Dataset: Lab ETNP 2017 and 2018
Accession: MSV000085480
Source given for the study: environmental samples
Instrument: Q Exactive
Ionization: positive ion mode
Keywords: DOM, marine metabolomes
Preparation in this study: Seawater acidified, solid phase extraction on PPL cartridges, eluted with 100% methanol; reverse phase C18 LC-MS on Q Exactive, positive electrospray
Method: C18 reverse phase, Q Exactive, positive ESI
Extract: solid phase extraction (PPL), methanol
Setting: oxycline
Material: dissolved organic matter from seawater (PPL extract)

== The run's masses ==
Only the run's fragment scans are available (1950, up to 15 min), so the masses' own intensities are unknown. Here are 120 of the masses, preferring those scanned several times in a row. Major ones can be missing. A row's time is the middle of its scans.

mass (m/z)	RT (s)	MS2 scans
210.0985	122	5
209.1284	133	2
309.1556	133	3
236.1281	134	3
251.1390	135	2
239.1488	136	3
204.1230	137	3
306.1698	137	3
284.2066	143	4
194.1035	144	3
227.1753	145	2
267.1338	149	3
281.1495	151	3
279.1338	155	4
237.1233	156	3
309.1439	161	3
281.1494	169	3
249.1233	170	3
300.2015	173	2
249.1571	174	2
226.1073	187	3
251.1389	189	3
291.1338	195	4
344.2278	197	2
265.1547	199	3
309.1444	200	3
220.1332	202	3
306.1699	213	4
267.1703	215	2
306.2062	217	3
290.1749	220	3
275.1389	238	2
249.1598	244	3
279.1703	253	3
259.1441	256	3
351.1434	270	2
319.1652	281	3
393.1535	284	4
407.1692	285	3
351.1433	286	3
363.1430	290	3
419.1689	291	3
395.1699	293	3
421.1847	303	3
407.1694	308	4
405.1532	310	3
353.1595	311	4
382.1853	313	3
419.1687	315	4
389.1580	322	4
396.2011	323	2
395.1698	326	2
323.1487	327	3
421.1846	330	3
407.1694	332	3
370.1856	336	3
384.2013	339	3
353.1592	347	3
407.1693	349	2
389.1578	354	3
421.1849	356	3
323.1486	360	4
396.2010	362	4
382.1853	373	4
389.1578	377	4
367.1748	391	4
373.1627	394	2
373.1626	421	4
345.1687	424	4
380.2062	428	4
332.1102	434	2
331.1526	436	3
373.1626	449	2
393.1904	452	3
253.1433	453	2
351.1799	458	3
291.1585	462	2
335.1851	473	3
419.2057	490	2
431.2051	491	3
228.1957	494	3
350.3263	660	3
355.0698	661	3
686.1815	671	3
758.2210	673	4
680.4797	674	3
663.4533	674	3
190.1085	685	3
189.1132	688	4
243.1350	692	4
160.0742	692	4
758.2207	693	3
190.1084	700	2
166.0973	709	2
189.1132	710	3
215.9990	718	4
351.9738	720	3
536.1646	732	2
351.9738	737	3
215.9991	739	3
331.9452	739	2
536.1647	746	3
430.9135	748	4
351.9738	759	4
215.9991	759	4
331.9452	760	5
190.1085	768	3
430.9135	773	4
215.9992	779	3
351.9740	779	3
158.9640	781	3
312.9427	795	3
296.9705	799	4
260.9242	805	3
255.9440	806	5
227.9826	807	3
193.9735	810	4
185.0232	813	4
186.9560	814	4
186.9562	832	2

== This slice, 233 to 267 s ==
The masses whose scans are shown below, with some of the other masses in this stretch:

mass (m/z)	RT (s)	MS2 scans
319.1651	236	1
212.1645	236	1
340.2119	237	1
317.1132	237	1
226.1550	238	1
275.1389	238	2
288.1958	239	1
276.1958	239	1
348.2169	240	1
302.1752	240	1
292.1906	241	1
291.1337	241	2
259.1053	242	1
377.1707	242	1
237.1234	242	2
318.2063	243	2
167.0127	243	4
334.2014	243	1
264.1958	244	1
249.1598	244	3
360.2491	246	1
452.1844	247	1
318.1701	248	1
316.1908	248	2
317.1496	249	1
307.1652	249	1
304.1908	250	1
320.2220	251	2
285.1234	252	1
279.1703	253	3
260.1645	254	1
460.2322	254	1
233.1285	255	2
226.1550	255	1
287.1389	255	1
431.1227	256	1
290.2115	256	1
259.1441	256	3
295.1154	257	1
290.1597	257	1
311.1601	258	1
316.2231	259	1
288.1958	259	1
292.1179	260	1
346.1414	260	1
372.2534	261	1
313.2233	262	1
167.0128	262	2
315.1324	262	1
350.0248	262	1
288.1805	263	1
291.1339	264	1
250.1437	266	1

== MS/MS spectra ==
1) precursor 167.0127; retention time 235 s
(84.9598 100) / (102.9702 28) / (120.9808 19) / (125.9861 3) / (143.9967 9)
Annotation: Likely inorganic or metal-containing ion.

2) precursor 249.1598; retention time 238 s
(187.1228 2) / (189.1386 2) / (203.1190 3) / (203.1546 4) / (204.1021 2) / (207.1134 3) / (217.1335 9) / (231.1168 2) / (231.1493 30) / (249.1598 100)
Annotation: Likely formula C14H20N2O2 ([M+H]+, ion C14H21N2O2+).
Annotated peaks: m/z 249.1598 C14H21N2O2+ precursor | m/z 231.1493 C14H19N2O+ (loss of H2O) | m/z 217.1335 C13H17N2O+ (loss of CH4O) | m/z 207.1134 C11H15N2O2+ (loss of C3H6) | m/z 204.1021 C12H14NO2+ (loss of C2H7N) | m/z 203.1546 C13H19N2+ (loss of CH2O2) | m/z 189.1386 C12H17N2+ (loss of C2H4O2) | m/z 187.1228 C12H15N2+ (loss of C2H6O2)

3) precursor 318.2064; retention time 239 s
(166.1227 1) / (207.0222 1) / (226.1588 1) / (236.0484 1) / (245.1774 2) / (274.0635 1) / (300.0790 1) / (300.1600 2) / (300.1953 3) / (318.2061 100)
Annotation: Tentative composition C19H28NO3+.

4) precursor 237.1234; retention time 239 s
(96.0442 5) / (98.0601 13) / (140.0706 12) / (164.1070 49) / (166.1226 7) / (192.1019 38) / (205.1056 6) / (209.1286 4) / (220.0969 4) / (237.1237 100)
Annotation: The ion is C12H17N2O3+.
Annotated peaks: m/z 237.1237 C12H17N2O3+ precursor | m/z 220.0969 C12H14NO3+ (loss of NH3) | m/z 209.1286 C11H17N2O2+ (loss of CO) | m/z 192.1019 C11H14NO2+ (loss of CH3NO) | m/z 166.1226 C10H16NO+ (loss of C2HNO2) | m/z 164.1070 C10H14NO+ (loss of C2H3NO2) | m/z 140.0706 C7H10NO2+ (loss of C5H7NO) | m/z 98.0601 C5H8NO+ | m/z 96.0442 C5H6NO+

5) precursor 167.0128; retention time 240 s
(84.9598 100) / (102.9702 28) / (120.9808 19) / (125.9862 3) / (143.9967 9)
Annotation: Likely inorganic or metal-containing ion.

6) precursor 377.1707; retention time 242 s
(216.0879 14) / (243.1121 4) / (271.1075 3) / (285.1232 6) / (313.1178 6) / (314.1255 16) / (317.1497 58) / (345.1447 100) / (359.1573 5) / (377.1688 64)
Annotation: Likely formula C19H24N2O6 ([M+H]+, ion C19H25N2O6+).
Annotated peaks: m/z 377.1688 C19H25N2O6+ precursor | m/z 345.1447 C18H21N2O5+ (loss of CH4O) | m/z 317.1497 C17H21N2O4+ (loss of C2H4O2) | m/z 314.1255 C17H18N2O4+• | m/z 313.1178 C17H17N2O4+ | m/z 285.1232 C16H17N2O3+ (loss of C3H8O3)

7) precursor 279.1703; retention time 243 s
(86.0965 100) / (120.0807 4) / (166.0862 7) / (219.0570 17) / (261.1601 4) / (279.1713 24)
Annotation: [M+H]+ of C15H22N2O3; a weak lead is H-Leu-Phe-OH, CC(C)CC(N)C(=O)NC(Cc1ccccc1)C(=O)O or something close to it.
Annotated peaks: m/z 279.1713 C15H23N2O3+ precursor | m/z 261.1601 C15H21N2O2+ (loss of H2O) | m/z 166.0862 C9H12NO2+ | m/z 120.0807 C8H10N+ | m/z 86.0965 C5H12N+
Structure candidates for C15H22N2O3 [M+H]+, most likely first: 0.26 H-Leu-Phe-OH, CC(C)CC(N)C(=O)NC(Cc1ccccc1)C(=O)O | 0.07 H-Ile-Phe, CCC(C)C(N)C(=O)NC(Cc1ccccc1)C(=O)O | 0.67 something else

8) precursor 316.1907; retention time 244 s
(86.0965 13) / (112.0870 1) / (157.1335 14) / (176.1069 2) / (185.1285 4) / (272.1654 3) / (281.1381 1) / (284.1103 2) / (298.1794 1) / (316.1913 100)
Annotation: Tentative composition C19H26NO3+. Another ion of the same compound would help confirm this.

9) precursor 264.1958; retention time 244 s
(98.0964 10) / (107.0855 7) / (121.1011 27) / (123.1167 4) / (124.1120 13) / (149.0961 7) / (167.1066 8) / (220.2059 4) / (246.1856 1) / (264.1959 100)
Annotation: The ion is C16H26NO2+.
Annotated peaks: m/z 264.1959 C16H26NO2+ precursor | m/z 246.1856 C16H24NO+ (loss of H2O) | m/z 220.2059 C15H26N+ (loss of CO2) | m/z 167.1066 C10H15O2+ (loss of C6H11N) | m/z 149.0961 C10H13O+ | m/z 124.1120 C8H14N+ | m/z 123.1167 C9H15+ | m/z 121.1011 C9H13+ | m/z 107.0855 C8H11+ | m/z 98.0964 C6H12N+

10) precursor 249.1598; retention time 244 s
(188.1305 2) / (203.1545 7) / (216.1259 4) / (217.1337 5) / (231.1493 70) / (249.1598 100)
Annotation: Likely formula C14H20N2O2 ([M+H]+, ion C14H21N2O2+).
Annotated peaks: m/z 249.1598 C14H21N2O2+ precursor | m/z 231.1493 C14H19N2O+ (loss of H2O) | m/z 217.1337 C13H17N2O+ (loss of CH4O) | m/z 203.1545 C13H19N2+ (loss of CH2O2)

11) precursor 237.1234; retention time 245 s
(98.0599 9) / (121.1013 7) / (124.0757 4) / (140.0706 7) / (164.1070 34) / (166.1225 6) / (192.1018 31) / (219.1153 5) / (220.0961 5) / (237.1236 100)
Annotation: The ion is C12H17N2O3+.
Annotated peaks: m/z 237.1236 C12H17N2O3+ precursor | m/z 220.0961 C12H14NO3+ (loss of NH3) | m/z 192.1018 C11H14NO2+ (loss of CH3NO) | m/z 166.1225 C10H16NO+ (loss of C2HNO2) | m/z 164.1070 C10H14NO+ (loss of C2H3NO2) | m/z 140.0706 C7H10NO2+ (loss of C5H7NO) | m/z 124.0757 C7H10NO+ | m/z 121.1013 C9H13+ | m/z 98.0599 C5H8NO+

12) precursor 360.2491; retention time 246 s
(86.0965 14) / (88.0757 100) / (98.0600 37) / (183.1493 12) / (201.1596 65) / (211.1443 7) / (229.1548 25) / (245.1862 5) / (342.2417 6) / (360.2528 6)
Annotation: Likely formula C17H33N3O5 ([M+H]+, ion C17H34N3O5+). Likely class: Carboxylic acids and derivatives.
Annotated peaks: m/z 360.2528 C17H34N3O5+ precursor | m/z 245.1862 C12H25N2O3+ | m/z 229.1548 C11H21N2O3+ | m/z 211.1443 C11H19N2O2+ | m/z 201.1596 C10H21N2O2+ | m/z 183.1493 C10H19N2O+ | m/z 98.0600 C5H8NO+ | m/z 88.0757 C4H10NO+ | m/z 86.0965 C5H12N+

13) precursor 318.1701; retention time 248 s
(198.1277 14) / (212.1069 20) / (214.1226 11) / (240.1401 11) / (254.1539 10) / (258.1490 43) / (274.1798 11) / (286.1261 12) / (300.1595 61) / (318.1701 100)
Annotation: The ion is C18H24NO4+.
Annotated peaks: m/z 318.1701 C18H24NO4+ precursor | m/z 300.1595 C18H22NO3+ (loss of H2O) | m/z 274.1798 C17H24NO2+ (loss of CO2) | m/z 258.1490 C16H20NO2+ (loss of C2H4O2) | m/z 254.1539 C17H20NO+ (loss of CH2O2 + H2O) | m/z 214.1226 C14H16NO+ | m/z 212.1069 C14H14NO+ | m/z 198.1277 C14H16N+

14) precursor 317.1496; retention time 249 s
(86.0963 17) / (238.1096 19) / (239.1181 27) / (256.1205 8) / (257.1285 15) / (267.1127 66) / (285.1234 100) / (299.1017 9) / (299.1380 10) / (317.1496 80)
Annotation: Likely formula C17H20N2O4 ([M+H]+, ion C17H21N2O4+).
Annotated peaks: m/z 317.1496 C17H21N2O4+ precursor | m/z 299.1380 C17H19N2O3+ (loss of H2O) | m/z 285.1234 C16H17N2O3+ (loss of CH4O) | m/z 267.1127 C16H15N2O2+ | m/z 257.1285 C15H17N2O2+ (loss of C2H4O2) | m/z 239.1181 C15H15N2O+ (loss of C2H6O3) | m/z 238.1096 C15H14N2O+• | m/z 86.0963 C5H12N+

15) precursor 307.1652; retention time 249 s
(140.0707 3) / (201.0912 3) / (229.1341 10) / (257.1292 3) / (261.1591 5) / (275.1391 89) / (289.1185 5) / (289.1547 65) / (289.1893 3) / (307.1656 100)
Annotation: Likely formula C16H22N2O4 ([M+H]+, ion C16H23N2O4+).
Annotated peaks: m/z 307.1656 C16H23N2O4+ precursor | m/z 289.1547 C16H21N2O3+ (loss of H2O) | m/z 275.1391 C15H19N2O3+ (loss of CH4O) | m/z 261.1591 C15H21N2O2+ (loss of CH2O2) | m/z 229.1341 C14H17N2O+ (loss of C2H6O3)

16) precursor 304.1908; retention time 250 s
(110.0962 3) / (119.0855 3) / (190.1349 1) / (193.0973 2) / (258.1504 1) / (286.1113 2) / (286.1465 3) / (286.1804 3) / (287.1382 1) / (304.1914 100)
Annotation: Tentative composition C18H26NO3+.
Annotated peaks: m/z 304.1914 C18H26NO3+ precursor | m/z 286.1804 C18H24NO2+ (loss of H2O) | m/z 190.1349 C13H18O+• | m/z 119.0855 C9H11+ | m/z 110.0962 C7H12N+

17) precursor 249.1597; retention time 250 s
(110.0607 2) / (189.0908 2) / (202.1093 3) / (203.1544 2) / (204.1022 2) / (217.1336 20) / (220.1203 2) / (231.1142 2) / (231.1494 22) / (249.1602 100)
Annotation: Likely formula C14H20N2O2 ([M+H]+, ion C14H21N2O2+).
Annotated peaks: m/z 249.1602 C14H21N2O2+ precursor | m/z 231.1494 C14H19N2O+ (loss of H2O) | m/z 217.1336 C13H17N2O+ (loss of CH4O) | m/z 204.1022 C12H14NO2+ (loss of C2H7N) | m/z 203.1544 C13H19N2+ (loss of CH2O2) | m/z 202.1093 C12H14N2O+• | m/z 189.0908 C12H13O2+ (loss of C2H8N2) | m/z 110.0607 C6H8NO+

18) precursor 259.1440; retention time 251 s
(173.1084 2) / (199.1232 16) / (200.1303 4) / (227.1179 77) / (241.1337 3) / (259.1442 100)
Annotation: Likely formula C15H18N2O2 ([M+H]+, ion C15H19N2O2+).
Annotated peaks: m/z 259.1442 C15H19N2O2+ precursor | m/z 227.1179 C14H15N2O+ (loss of CH4O) | m/z 199.1232 C13H15N2+ (loss of C2H4O2)

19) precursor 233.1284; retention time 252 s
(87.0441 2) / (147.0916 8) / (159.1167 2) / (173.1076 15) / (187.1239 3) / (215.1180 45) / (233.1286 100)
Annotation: The ion is C13H17N2O2+.
Annotated peaks: m/z 233.1286 C13H17N2O2+ precursor | m/z 215.1180 C13H15N2O+ (loss of H2O) | m/z 187.1239 C12H15N2+ (loss of CH2O2) | m/z 173.1076 C11H13N2+ (loss of C2H4O2) | m/z 159.1167 C12H15+ (loss of CH2N2O2) | m/z 147.0916 C9H11N2+ (loss of C4H6O2)

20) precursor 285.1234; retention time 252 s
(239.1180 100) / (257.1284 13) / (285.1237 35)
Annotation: The ion is C16H17N2O3+.
Annotated peaks: m/z 285.1237 C16H17N2O3+ precursor | m/z 257.1284 C15H17N2O2+ (loss of CO) | m/z 239.1180 C15H15N2O+ (loss of CH2O2)

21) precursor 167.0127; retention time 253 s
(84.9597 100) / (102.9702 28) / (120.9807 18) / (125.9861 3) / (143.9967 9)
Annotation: Likely inorganic or metal-containing ion.

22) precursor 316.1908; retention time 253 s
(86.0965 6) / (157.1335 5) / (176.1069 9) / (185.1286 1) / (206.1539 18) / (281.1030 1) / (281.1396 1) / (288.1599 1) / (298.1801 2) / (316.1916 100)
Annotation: Tentative composition C19H26NO3+.
Annotated peaks: m/z 316.1916 C19H26NO3+ precursor | m/z 298.1801 C19H24NO2+ (loss of H2O) | m/z 288.1599 C17H22NO3+ (loss of C2H4) | m/z 206.1539 C13H20NO+ | m/z 176.1069 C11H14NO+ | m/z 86.0965 C5H12N+

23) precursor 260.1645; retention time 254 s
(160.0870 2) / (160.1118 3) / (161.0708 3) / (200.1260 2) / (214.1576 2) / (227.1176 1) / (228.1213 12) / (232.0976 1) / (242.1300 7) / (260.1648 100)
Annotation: Tentative composition C16H22NO2+.

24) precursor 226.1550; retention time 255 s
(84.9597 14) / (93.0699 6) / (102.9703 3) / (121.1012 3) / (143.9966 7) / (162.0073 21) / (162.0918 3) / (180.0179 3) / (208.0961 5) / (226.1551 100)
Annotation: Low-mass fragments fit 121.1012 C9H13+, 93.0699 C7H9+. No confident formula. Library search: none.

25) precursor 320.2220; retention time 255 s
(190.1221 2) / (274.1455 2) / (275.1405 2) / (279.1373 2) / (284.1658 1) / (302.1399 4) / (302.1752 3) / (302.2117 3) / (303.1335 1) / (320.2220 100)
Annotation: Tentative composition C19H30NO3+.
Annotated peaks: m/z 320.2220 C19H30NO3+ precursor | m/z 302.2117 C19H28NO2+ (loss of H2O) | m/z 190.1221 C12H16NO+
Structure candidates for C19H29NO3 [M+H]+, most likely first: 0.13 CC12CCC3C(CCC4CC(O)CCC43C)C1CC(=NO)C2=O | 0.08 CC12CCC(O)CC1=CC(=NO)C1C2CCC2(C)C(O)CCC12 | 0.04 CC12CCC(O)CC1=CCC1C2CCC2(C)C(=NO)C(O)CC12 | 0.75 something else

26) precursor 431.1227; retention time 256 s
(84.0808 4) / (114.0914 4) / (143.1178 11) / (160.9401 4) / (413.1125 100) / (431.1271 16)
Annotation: Mass differences fit H2O to 413.1125. Low-mass fragments fit 143.1178 C7H15N2O+. Tentative formulas, best first: C24H19N2O6+ 0.52; C16H23N4O8S+ 0.30; C19H20ClN6O4+ 0.09. The first would be C24H18N2O6 as [M+H]+. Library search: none.

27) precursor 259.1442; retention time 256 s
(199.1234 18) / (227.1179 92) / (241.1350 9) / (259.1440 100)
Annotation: Likely formula C15H18N2O2 ([M+H]+, ion C15H19N2O2+).
Annotated peaks: m/z 259.1440 C15H19N2O2+ precursor | m/z 227.1179 C14H15N2O+ (loss of CH4O) | m/z 199.1234 C13H15N2+ (loss of C2H4O2)

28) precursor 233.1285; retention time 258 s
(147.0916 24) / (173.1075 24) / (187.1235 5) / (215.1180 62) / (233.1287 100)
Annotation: The ion is C13H17N2O2+.
Annotated peaks: m/z 233.1287 C13H17N2O2+ precursor | m/z 215.1180 C13H15N2O+ (loss of H2O) | m/z 187.1235 C12H15N2+ (loss of CH2O2) | m/z 173.1075 C11H13N2+ (loss of C2H4O2) | m/z 147.0916 C9H11N2+ (loss of C4H6O2)

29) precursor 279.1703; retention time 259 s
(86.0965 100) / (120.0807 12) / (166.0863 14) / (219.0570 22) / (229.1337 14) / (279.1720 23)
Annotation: Tentative: H-Leu-Phe-OH (C15H22N2O3, [M+H]+), C(C(C)C)C(N)C(=O)NC(Cc1ccccc1)C(=O)O, or a close isomer.
Annotated peaks: m/z 279.1720 C15H23N2O3+ precursor | m/z 166.0863 C9H12NO2+ | m/z 120.0807 C8H10N+ | m/z 86.0965 C5H12N+

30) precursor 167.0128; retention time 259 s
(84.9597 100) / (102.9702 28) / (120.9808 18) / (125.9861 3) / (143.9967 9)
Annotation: Likely inorganic or metal-containing ion.

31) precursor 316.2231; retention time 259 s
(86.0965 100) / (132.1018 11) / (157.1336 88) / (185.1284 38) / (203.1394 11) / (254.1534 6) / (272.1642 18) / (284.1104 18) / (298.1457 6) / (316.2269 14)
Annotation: Likely formula C15H29N3O4 ([M+H]+, ion C15H30N3O4+).
Annotated peaks: m/z 316.2269 C15H30N3O4+ precursor | m/z 203.1394 C9H19N2O3+ | m/z 185.1284 C9H17N2O2+ | m/z 157.1336 C8H17N2O+ | m/z 132.1018 C6H14NO2+ | m/z 86.0965 C5H12N+
Structure candidates for C15H29N3O4 [M+H]+, most likely first: 0.13 Leu-Ala-Leu, CC(C)CC(N)C(=O)NC(C)C(=O)NC(CC(C)C)C(=O)O | 0.87 something else

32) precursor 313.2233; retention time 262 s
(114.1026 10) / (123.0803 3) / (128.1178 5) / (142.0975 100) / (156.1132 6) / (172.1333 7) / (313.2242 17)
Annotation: Tentative composition C15H29N4O3+.
Annotated peaks: m/z 313.2242 C15H29N4O3+ precursor | m/z 172.1333 C9H18NO2+ | m/z 156.1132 C7H14N3O+ | m/z 142.0975 C6H12N3O+ | m/z 128.1178 C6H14N3+ | m/z 114.1026 C5H12N3+

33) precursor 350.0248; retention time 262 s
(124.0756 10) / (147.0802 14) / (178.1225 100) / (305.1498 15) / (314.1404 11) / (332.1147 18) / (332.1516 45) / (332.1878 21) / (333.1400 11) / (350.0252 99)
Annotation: Low-mass fragments fit 124.0756 C7H10NO+. No confident formula. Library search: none.

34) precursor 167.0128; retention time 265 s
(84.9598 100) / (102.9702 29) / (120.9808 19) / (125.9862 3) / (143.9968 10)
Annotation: Likely inorganic or metal-containing ion.

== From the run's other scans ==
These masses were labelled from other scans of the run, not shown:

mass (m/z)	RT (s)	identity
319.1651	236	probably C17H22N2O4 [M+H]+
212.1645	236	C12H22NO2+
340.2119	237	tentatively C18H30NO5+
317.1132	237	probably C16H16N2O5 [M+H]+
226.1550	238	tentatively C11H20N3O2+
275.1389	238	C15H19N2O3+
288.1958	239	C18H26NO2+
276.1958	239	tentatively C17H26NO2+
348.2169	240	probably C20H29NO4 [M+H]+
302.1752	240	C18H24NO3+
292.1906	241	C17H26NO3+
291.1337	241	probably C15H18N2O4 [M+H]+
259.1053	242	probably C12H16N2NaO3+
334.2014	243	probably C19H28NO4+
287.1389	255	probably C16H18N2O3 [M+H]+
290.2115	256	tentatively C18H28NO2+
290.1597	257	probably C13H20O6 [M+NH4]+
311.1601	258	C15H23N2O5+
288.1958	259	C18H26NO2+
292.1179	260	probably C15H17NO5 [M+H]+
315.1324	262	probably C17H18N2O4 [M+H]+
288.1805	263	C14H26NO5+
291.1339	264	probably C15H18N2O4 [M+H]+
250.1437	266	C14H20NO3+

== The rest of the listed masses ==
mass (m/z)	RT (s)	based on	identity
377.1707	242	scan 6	probably C19H24N2O6 [M+H]+
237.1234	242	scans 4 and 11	C12H17N2O3+
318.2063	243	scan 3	tentatively C19H28NO3+
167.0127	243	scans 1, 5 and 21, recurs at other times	probably an inorganic or metal-containing ion (perhaps background, or a peak's tail)
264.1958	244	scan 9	C16H26NO2+
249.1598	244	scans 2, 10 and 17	probably C14H20N2O2 [M+H]+
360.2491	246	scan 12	probably C17H33N3O5 [M+H]+
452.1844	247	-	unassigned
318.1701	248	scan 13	C18H24NO4+
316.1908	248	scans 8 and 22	tentatively C19H26NO3+
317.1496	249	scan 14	probably C17H20N2O4 [M+H]+
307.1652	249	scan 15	probably C16H22N2O4 [M+H]+
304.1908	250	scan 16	tentatively C18H26NO3+
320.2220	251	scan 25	tentatively C19H30NO3+
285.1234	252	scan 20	C16H17N2O3+
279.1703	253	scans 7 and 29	tentatively H-Leu-Phe-OH or an isomer, C15H22N2O3 [M+H]+
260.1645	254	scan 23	tentatively C16H22NO2+
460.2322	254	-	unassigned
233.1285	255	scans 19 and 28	C13H17N2O2+
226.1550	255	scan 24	unassigned
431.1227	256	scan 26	unassigned
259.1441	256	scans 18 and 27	probably C15H18N2O2 [M+H]+
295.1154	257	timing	probably [M+Na]+ of the molecule that gives 290.1597 (C13H20O6)
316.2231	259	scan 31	probably C15H29N3O4 [M+H]+
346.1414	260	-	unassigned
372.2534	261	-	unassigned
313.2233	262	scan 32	tentatively C15H29N4O3+
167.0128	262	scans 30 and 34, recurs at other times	probably an inorganic or metal-containing ion (perhaps background, or a peak's tail)
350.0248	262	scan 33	unassigned

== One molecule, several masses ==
- At 257 s, 2 masses probably come from one molecule, C13H20O6: 290.1597 [M+NH4]+ and 295.1154 [M+Na]+.